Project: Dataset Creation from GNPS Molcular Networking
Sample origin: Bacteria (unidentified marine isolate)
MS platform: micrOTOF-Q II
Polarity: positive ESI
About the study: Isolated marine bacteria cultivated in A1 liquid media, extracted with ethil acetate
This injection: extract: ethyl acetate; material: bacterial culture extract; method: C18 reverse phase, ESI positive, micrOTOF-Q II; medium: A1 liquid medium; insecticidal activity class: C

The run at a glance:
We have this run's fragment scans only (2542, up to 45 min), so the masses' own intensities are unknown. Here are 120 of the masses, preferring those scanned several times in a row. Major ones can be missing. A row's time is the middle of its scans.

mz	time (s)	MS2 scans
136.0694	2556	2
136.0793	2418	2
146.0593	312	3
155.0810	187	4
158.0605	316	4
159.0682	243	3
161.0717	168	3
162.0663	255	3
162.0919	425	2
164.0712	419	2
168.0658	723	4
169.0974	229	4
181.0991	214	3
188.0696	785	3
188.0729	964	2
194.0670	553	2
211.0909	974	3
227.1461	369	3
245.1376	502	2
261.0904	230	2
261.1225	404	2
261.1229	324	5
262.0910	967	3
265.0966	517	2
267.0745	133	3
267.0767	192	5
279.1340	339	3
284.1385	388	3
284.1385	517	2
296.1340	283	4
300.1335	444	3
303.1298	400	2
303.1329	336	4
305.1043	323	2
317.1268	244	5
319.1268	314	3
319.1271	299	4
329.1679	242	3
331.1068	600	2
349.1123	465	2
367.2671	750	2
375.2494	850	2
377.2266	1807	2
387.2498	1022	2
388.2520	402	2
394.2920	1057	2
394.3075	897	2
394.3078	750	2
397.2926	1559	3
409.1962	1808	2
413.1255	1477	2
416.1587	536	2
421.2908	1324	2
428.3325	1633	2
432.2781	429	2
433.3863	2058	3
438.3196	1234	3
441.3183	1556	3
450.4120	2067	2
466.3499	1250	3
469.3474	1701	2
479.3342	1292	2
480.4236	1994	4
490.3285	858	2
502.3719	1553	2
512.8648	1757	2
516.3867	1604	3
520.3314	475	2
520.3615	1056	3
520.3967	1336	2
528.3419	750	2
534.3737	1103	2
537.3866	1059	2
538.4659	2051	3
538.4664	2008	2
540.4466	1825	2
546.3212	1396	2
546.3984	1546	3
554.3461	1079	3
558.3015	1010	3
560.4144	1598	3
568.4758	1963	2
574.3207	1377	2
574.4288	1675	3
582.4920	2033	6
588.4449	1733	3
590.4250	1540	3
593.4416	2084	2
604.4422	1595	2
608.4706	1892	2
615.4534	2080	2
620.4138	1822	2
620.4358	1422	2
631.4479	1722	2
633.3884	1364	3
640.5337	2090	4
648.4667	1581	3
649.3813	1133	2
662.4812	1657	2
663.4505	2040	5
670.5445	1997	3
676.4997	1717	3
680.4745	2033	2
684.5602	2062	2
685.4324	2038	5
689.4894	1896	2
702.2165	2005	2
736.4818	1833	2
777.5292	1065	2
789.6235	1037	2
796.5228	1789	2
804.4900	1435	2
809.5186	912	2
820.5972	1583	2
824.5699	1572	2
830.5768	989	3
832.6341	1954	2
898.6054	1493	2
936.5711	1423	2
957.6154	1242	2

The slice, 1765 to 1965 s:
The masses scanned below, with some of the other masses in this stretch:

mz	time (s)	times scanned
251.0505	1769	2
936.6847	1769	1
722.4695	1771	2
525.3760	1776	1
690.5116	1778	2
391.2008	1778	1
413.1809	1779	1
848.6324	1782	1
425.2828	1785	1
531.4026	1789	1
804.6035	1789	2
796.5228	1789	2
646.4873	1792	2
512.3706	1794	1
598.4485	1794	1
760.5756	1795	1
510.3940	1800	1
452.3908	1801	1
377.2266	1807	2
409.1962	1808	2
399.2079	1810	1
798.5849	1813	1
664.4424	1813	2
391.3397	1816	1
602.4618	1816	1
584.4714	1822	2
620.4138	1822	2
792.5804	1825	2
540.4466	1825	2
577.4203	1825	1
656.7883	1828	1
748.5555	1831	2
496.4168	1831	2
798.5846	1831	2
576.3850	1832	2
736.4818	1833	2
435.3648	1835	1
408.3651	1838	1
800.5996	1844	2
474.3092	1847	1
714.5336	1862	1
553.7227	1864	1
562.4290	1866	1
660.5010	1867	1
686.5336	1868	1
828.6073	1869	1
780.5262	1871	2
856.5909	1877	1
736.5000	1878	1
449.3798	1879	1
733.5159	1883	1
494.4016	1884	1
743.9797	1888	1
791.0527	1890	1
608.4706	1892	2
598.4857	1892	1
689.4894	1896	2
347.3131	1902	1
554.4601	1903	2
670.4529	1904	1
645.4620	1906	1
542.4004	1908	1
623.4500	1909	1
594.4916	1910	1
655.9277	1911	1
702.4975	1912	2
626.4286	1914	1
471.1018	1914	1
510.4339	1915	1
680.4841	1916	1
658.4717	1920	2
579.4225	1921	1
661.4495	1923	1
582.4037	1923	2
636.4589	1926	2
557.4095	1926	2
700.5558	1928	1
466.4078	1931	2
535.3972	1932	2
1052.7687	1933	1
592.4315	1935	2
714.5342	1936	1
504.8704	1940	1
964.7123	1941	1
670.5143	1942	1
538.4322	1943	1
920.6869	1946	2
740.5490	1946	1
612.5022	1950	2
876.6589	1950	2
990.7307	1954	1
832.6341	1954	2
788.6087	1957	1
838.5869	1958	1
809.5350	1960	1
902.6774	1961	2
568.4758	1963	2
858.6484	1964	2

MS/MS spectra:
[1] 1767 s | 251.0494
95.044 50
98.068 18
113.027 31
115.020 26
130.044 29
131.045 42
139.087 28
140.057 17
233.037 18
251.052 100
Mass differences fit H2O to 233.037. Candidate ion formulas, none certain: C11H11N2O3S+, score 0.47. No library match.

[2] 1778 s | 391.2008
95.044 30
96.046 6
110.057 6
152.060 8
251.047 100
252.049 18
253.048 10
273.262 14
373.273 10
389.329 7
Likely Isodecyl diphenyl phosphate, CC(C)CCCCCCCOP(=O)(Oc1ccccc1)Oc1ccccc1 or a close isomer (C22H31O4P, [M+H]+). Class: Organic phosphoric acids and derivatives.
Assigned peaks:
- m/z 251.047 C12H12O4P+
Chance of each structure for C22H31O4P [M+H]+:
- Isodecyl diphenyl phosphate, CC(C)CCCCCCCOP(=O)(Oc1ccccc1)Oc1ccccc1 (43%)
- 3,7-dimethyloctyl diphenyl phosphate, CC(C)CCCC(C)CCOP(=O)(Oc1ccccc1)Oc1ccccc1 (10%)
- decyl diphenyl phosphate, CCCCCCCCCCOP(=O)(Oc1ccccc1)Oc1ccccc1 (4%)
- something else (43%)

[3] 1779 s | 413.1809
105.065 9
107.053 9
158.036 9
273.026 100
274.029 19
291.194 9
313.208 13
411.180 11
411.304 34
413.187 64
Appears at about the same time as scan 2, and the two masses fit one molecule, C22H31O4P, as [M+H]+ there and [M+Na]+ here. Tentatively Isodecyl diphenyl phosphate, CC(C)CCCCCCCOP(=O)(Oc1ccccc1)Oc1ccccc1 or a related isomer (C22H31O4P, [M+Na]+). This ion alone may not settle the call.
Assigned peaks:
- m/z 273.026 C12H11NaO4P+
- m/z 413.187 precursor

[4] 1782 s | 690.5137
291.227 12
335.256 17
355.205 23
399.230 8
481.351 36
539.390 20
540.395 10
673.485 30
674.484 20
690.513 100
Best ion formula, uncertain: C37H72NO10+.
Assigned peaks:
- m/z 291.227 C19H31O2+
- m/z 335.256 C21H35O3+
- m/z 355.205 C26H27O+
- m/z 673.485 C37H69O10+ (NH3 lost)
- m/z 674.484 C36H68NO10+ (CH4 lost)
- m/z 690.513 precursor

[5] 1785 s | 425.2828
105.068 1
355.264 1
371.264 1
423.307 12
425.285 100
Best ion formula, uncertain: C22H42NaO6+. This ion alone may not settle the call.

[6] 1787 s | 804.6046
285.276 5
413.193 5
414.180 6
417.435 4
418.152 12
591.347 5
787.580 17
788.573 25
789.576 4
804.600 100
Ion formula C40H86NO14+; adduct and structure open. Class: Organooxygen compounds. A better scan would help confirm this.
Assigned peaks:
- m/z 285.276 C18H37O2+
- m/z 787.580 C40H83O14+ (NH3 lost)
- m/z 788.573 C39H82NO14+ (CH4 lost)
- m/z 804.600 precursor

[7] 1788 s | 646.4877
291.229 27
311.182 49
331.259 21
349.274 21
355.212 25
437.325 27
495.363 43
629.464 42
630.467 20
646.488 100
Best ion formula, uncertain: C35H68NO9+.
Assigned peaks:
- m/z 291.229 C19H31O2+
- m/z 331.259 C22H35O2+
- m/z 349.274 C22H37O3+
- m/z 629.464 C35H65O9+ (NH3 lost)

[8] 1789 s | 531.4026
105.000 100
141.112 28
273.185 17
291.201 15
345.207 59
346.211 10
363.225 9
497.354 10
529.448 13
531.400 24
Best ion formula, uncertain: C33H55O5+. A better scan would help confirm this. Much of the strong signal is not assigned to this ion.

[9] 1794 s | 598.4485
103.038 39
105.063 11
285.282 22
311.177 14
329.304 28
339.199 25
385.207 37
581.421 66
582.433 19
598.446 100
Mass differences fit NH3 to 581.421. Small ions: 103.038 C4H7O3+. No formula scored well. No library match.

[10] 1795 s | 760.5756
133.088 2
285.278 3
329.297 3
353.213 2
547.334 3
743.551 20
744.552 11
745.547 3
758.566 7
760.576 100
Ion C38H82NO13+, likely [M+NH4]+ of C38H78O13; structure open.
Assigned peaks:
- m/z 285.278 C18H37O2+
- m/z 547.334 C24H51O13+
- m/z 743.551 C38H79O13+ (NH3 lost)
- m/z 760.576 precursor
Chance of each structure for C38H78O13 [M+NH4]+:
- CCCCCCCCCCCCCCOCCOCCOCCOCCOCCOCCOCCOCCOCCOCCOCCOCCO (49%)
- something else (51%)

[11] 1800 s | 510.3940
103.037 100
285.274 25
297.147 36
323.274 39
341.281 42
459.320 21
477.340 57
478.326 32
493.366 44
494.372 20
Mass differences fit NH3 to 493.366. Small ions: 103.037 C4H7O3+. No formula scored well. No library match.

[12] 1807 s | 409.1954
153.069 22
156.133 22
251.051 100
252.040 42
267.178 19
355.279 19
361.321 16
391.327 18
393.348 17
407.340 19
No formula scored well. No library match.

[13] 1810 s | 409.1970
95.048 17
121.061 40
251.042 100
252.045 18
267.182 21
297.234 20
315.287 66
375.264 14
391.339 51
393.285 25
No formula scored well. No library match.

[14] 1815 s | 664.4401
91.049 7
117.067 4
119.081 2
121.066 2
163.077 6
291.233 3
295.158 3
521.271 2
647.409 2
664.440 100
Best ion formula, uncertain: C37H62NO9+.

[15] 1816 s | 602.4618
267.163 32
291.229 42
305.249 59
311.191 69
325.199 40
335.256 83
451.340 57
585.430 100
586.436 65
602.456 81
Mass differences fit NH3 to 585.430. No formula scored well. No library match.

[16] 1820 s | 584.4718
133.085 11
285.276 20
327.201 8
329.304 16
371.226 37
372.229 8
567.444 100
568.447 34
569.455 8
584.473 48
Tentatively CCCCCCCCCCCCCCOCCOCCOCCOCCOCCOCCOCCOCCO or a related isomer (C30H62O9, [M+NH4]+). Class: Organooxygen compounds.
Assigned peaks:
- m/z 133.085 C6H13O3+
- m/z 285.276 C18H37O2+
- m/z 327.201 C14H31O8+
- m/z 371.226 C16H35O9+
- m/z 567.444 C30H63O9+ (NH3 lost)
- m/z 584.473 precursor

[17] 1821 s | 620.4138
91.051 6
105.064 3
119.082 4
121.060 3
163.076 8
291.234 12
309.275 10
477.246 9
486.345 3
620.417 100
Small ions: 105.064 C3H9N2O2+. No formula scored well. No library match.

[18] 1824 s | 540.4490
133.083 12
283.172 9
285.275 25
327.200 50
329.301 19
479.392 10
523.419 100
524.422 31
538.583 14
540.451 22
Tentatively CCCCCCCCCCCCCCOCCOCCOCCOCCOCCOCCOCCO or a related isomer (C28H58O8, [M+NH4]+).
Assigned peaks:
- m/z 283.172 C12H27O7+
- m/z 285.275 C18H37O2+
- m/z 327.200 C14H31O8+
- m/z 479.392 C26H55O7+ (C2H7NO lost)
- m/z 523.419 C28H59O8+ (NH3 lost)

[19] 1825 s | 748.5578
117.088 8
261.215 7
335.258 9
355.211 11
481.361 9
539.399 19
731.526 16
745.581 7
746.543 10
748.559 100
Mass differences fit NH3 to 731.526. No formula scored well. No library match.

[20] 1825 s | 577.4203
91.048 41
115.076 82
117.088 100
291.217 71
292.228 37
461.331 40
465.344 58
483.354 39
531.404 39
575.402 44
Small ions: 115.076 C6H11O2+. No formula scored well. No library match.

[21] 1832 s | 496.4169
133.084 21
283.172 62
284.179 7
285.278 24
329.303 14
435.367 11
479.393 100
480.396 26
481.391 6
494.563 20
Tentatively 3,6,9,12,15,18-Hexaoxadotriacontan-1-ol, CCCCCCCCCCCCCCOCCOCCOCCOCCOCCOCCO or a related isomer (C26H54O7, [M+NH4]+). Class: Organooxygen compounds.
Assigned peaks:
- m/z 283.172 C12H27O7+
- m/z 435.367 C24H51O6+ (C2H7NO lost)
- m/z 479.393 C26H55O7+ (NH3 lost)

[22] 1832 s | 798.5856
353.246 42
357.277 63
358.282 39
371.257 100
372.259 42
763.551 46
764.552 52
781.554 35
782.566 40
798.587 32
Mass differences fit NH3 to 781.554, H2O + NH3 to 763.551. No formula scored well. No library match.

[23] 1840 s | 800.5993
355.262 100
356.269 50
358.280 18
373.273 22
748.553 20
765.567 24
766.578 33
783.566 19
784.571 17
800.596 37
Best ion formula, uncertain: C48H82NO8+.
Assigned peaks:
- m/z 355.262 C24H35O2+
- m/z 373.273 C24H37O3+
- m/z 748.553 C47H74NO6+
- m/z 765.567 C48H77O7+ (H2O + NH3 lost)
- m/z 783.566 C48H79O8+ (NH3 lost)
- m/z 784.571 C47H78NO8+ (CH4 lost)
- m/z 800.596 precursor

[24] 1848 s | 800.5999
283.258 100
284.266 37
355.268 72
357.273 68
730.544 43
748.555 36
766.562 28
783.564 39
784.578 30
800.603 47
Best ion formula, uncertain: C48H82NO8+. A better scan would help confirm this.
Assigned peaks:
- m/z 357.273 C24H37O2+
- m/z 730.544 C47H72NO5+
- m/z 748.555 C47H74NO6+
- m/z 766.562 C47H76NO7+
- m/z 800.603 precursor

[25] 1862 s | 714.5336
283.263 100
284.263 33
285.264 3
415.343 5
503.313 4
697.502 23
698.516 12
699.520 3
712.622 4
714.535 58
Tentatively CCCCCCCCCCCCCCCC(=O)OCCOCCOCCOCCOCCOCCOCCOCCOCCOCCO or a related isomer (C36H72O12, [M+NH4]+). Class: Fatty Acyls.
Assigned peaks:
- m/z 283.263 C18H35O2+
- m/z 697.502 C36H73O12+ (NH3 lost)
- m/z 714.535 precursor

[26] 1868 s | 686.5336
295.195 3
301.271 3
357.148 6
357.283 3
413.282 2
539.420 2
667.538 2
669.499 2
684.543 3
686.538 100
Mass differences fit NH3 to 669.499. No formula scored well. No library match.

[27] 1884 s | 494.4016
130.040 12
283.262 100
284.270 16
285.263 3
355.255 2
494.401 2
Ion formula C26H56NO7+; adduct and structure open. Much of the strong signal is not assigned to this ion.

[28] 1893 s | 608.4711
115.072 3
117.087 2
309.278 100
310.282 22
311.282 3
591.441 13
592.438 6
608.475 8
Ion C32H66NO9+, likely [M+NH4]+ of C32H62O9; structure open. Class: Fatty Acyls. A better scan would help confirm this.
Assigned peaks:
- m/z 309.278 C20H37O2+
- m/z 591.441 C32H63O9+ (NH3 lost)
- m/z 592.438 C31H62NO9+ (CH4 lost)
- m/z 608.475 precursor
Chance of each structure for C32H62O9 [M+NH4]+:
- CCCCCCCCC=CCCCCCCCC(=O)OCCOCCOCCOCCOCCOCCOCCO (in silico) (15%)
- something else (85%)

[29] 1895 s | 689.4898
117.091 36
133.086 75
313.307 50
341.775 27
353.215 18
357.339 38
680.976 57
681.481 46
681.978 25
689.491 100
Best ion formula, uncertain: C36H74KO9+.

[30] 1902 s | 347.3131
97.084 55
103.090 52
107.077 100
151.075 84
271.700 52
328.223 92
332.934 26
Best ion formula, uncertain: C20H43O4+. This ion alone may not settle the call. Much of the strong signal is not assigned to this ion.

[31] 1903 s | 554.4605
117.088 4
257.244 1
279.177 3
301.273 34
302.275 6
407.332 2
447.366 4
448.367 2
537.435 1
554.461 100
Ion C29H64NO8+, likely [M+NH4]+ of C29H60O8; structure open.
Assigned peaks:
- m/z 257.244 C16H33O2+
- m/z 279.177 C13H27O6+
- m/z 301.273 C18H37O3+
- m/z 407.332 C22H47O6+
- m/z 554.461 precursor

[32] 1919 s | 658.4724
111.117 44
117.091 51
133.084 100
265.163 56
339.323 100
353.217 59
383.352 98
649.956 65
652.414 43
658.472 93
Best ion formula, uncertain: C32H68NO12+.
Assigned peaks:
- m/z 111.117 C8H15+
- m/z 117.091 C6H13O2+
- m/z 133.084 C6H13O3+
- m/z 265.163 C12H25O6+
- m/z 339.323 C22H43O2+
- m/z 353.217 C16H33O8+
- m/z 658.472 precursor

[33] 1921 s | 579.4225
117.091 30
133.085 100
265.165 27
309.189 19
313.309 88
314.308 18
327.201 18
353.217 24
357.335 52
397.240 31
No formula scored well. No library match.

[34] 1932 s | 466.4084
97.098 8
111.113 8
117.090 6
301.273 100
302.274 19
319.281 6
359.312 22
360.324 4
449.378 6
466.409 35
Ion C25H56NO6+, likely [M+NH4]+ of C25H52O6; structure open. Much of the strong signal is not assigned to this ion.

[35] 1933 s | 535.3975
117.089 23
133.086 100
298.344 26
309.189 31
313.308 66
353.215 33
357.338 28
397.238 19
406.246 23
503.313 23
Best ion formula, uncertain: C32H55O6+.
Assigned peaks:
- m/z 117.089 C6H13O2+
- m/z 313.308 C20H41O2+
- m/z 357.338 C22H45O3+

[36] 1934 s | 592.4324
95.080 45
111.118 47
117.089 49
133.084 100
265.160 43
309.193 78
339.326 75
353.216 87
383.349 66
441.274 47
Small ions: 111.118 C8H15+. No formula scored well. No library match.

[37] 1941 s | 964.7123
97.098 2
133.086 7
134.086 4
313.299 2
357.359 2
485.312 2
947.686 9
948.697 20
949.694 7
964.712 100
Mass differences fit NH3 to 947.686. No formula scored well. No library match.

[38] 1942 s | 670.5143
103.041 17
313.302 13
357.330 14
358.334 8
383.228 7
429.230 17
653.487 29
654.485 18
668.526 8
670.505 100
Mass differences fit NH3 to 653.487. Candidate ion formulas, none certain: C38H73NO6P+, score 0.17. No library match.

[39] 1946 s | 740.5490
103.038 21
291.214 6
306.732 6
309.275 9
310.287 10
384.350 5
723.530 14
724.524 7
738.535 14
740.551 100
Small ions: 103.038 C4H7O3+. Candidate ion formulas, none certain: C38H78NO12+, score 0.16. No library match.

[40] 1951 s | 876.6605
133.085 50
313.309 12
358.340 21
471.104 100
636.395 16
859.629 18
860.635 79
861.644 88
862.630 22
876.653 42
Mass differences fit NH3 to 859.629. No formula scored well. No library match.

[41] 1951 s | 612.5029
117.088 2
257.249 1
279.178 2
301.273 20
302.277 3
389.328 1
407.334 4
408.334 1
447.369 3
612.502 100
Best ion formula, uncertain: C32H70NO9+.
Assigned peaks:
- m/z 257.249 C16H33O2+
- m/z 279.178 C13H27O6+
- m/z 301.273 C18H37O3+
- m/z 407.334 C22H47O6+
- m/z 408.334 C21H46NO6+
- m/z 612.502 precursor

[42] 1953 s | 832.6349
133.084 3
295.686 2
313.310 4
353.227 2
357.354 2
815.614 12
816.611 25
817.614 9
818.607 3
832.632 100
Ion C42H90NO14+, likely [M+NH4]+ of C42H86O14; structure open.

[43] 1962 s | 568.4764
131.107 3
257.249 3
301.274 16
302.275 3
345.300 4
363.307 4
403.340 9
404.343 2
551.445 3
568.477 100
Ion C30H66NO8+, likely [M+NH4]+ of C30H62O8; structure open. Class: Organooxygen compounds.
Assigned peaks:
- m/z 131.107 C7H15O2+
- m/z 257.249 C16H33O2+
- m/z 301.274 C18H37O3+
- m/z 363.307 C20H43O5+
- m/z 551.445 C30H63O8+ (NH3 lost)
- m/z 568.477 precursor

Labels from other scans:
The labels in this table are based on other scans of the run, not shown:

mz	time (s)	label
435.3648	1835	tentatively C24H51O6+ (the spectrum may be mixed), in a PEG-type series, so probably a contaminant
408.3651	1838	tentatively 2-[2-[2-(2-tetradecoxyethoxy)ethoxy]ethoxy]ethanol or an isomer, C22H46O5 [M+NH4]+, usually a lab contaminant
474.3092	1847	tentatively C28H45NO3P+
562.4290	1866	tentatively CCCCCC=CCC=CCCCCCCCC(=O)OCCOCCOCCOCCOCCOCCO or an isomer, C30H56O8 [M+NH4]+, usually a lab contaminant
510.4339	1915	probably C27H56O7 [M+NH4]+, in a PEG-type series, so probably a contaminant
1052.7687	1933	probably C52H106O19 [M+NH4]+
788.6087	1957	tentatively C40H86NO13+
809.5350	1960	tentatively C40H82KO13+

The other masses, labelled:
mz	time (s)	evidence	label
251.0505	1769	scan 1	no label
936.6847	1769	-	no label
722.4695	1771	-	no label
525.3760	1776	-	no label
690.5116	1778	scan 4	tentatively C37H72NO10+
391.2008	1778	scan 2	likely Isodecyl diphenyl phosphate or an isomer, C22H31O4P [M+H]+, usually a lab contaminant
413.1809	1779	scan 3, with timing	probably [M+Na]+ of the molecule that gives 391.2008 (likely Isodecyl diphenyl phosphate or an isomer), usually a lab contaminant
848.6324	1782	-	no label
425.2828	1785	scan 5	tentatively C22H42NaO6+
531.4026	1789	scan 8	tentatively C33H55O5+ (the spectrum may be mixed)
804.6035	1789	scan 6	probably C40H86NO14+
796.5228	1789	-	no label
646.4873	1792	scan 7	tentatively C35H68NO9+
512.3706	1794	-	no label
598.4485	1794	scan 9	no label
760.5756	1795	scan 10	probably C38H78O13 [M+NH4]+
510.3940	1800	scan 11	no label
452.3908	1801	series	likely a PEG-type polymer or detergent, one of a series with steps of C2H4O
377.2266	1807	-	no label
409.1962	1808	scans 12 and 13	no label
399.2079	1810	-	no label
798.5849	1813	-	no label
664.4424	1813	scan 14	tentatively C37H62NO9+
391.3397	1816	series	likely a PEG-type polymer or detergent, one of a series with steps of C2H4O
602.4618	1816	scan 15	no label
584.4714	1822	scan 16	tentatively CCCCCCCCCCCCCCOCCOCCOCCOCCOCCOCCOCCOCCO or an isomer, C30H62O9 [M+NH4]+, usually a lab contaminant
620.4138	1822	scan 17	no label
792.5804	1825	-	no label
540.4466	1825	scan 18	tentatively CCCCCCCCCCCCCCOCCOCCOCCOCCOCCOCCOCCO or an isomer, C28H58O8 [M+NH4]+, usually a lab contaminant
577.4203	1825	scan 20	no label
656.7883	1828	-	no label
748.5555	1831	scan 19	no label
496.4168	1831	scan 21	tentatively 3,6,9,12,15,18-Hexaoxadotriacontan-1-ol or an isomer, C26H54O7 [M+NH4]+, usually a lab contaminant
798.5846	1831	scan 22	no label
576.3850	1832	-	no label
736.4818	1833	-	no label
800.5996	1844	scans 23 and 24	tentatively C48H82NO8+
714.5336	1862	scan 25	tentatively CCCCCCCCCCCCCCCC(=O)OCCOCCOCCOCCOCCOCCOCCOCCOCCOCCO or an isomer, C36H72O12 [M+NH4]+, usually a lab contaminant
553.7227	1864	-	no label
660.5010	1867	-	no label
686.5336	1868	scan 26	no label
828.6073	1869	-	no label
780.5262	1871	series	likely a PEG-type polymer or detergent, one of a series with steps of C2H4O
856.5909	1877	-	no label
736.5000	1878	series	likely a PEG-type polymer or detergent, one of a series with steps of C2H4O
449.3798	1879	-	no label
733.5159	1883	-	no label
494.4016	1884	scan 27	probably C26H56NO7+ (the spectrum may be mixed)
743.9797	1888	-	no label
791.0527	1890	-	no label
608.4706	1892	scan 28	probably C32H62O9 [M+NH4]+
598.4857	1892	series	likely a PEG-type polymer or detergent, one of a series with steps of C2H4O
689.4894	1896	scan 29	tentatively C36H74KO9+
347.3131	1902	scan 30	tentatively C20H43O4+ (the spectrum may be mixed), in a PEG-type series, so probably a contaminant
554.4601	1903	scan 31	probably C29H60O8 [M+NH4]+, in a PEG-type series, so probably a contaminant
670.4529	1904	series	likely a PEG-type polymer or detergent, one of a series with steps of C2H4O
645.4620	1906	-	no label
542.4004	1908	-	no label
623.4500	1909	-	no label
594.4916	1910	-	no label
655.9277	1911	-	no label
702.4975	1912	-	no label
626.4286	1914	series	likely a PEG-type polymer or detergent, one of a series with steps of C2H4O
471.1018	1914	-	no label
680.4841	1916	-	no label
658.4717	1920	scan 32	tentatively C32H68NO12+
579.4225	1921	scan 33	no label
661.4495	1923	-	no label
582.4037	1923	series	likely a PEG-type polymer or detergent, one of a series with steps of C2H4O
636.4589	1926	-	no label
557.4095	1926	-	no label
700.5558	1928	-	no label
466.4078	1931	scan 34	probably C25H52O6 [M+NH4]+ (the spectrum may be mixed), in a PEG-type series, so probably a contaminant
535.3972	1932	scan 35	tentatively C32H55O6+
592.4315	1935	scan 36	no label
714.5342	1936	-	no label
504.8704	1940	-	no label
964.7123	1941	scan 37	no label
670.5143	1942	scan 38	no label
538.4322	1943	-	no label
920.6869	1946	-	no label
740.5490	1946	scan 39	no label
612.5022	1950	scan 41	tentatively C32H70NO9+, in a PEG-type series, so probably a contaminant
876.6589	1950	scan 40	no label
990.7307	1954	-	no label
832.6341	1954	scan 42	probably C42H86O14 [M+NH4]+
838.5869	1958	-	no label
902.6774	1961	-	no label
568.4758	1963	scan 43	probably C30H62O8 [M+NH4]+, in a PEG-type series, so probably a contaminant
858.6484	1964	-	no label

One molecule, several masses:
- At 1778 s, 2 masses probably come from one molecule, likely Isodecyl diphenyl phosphate or an isomer (C22H31O4P), usually a lab contaminant: 391.2008 [M+H]+ and 413.1809 [M+Na]+.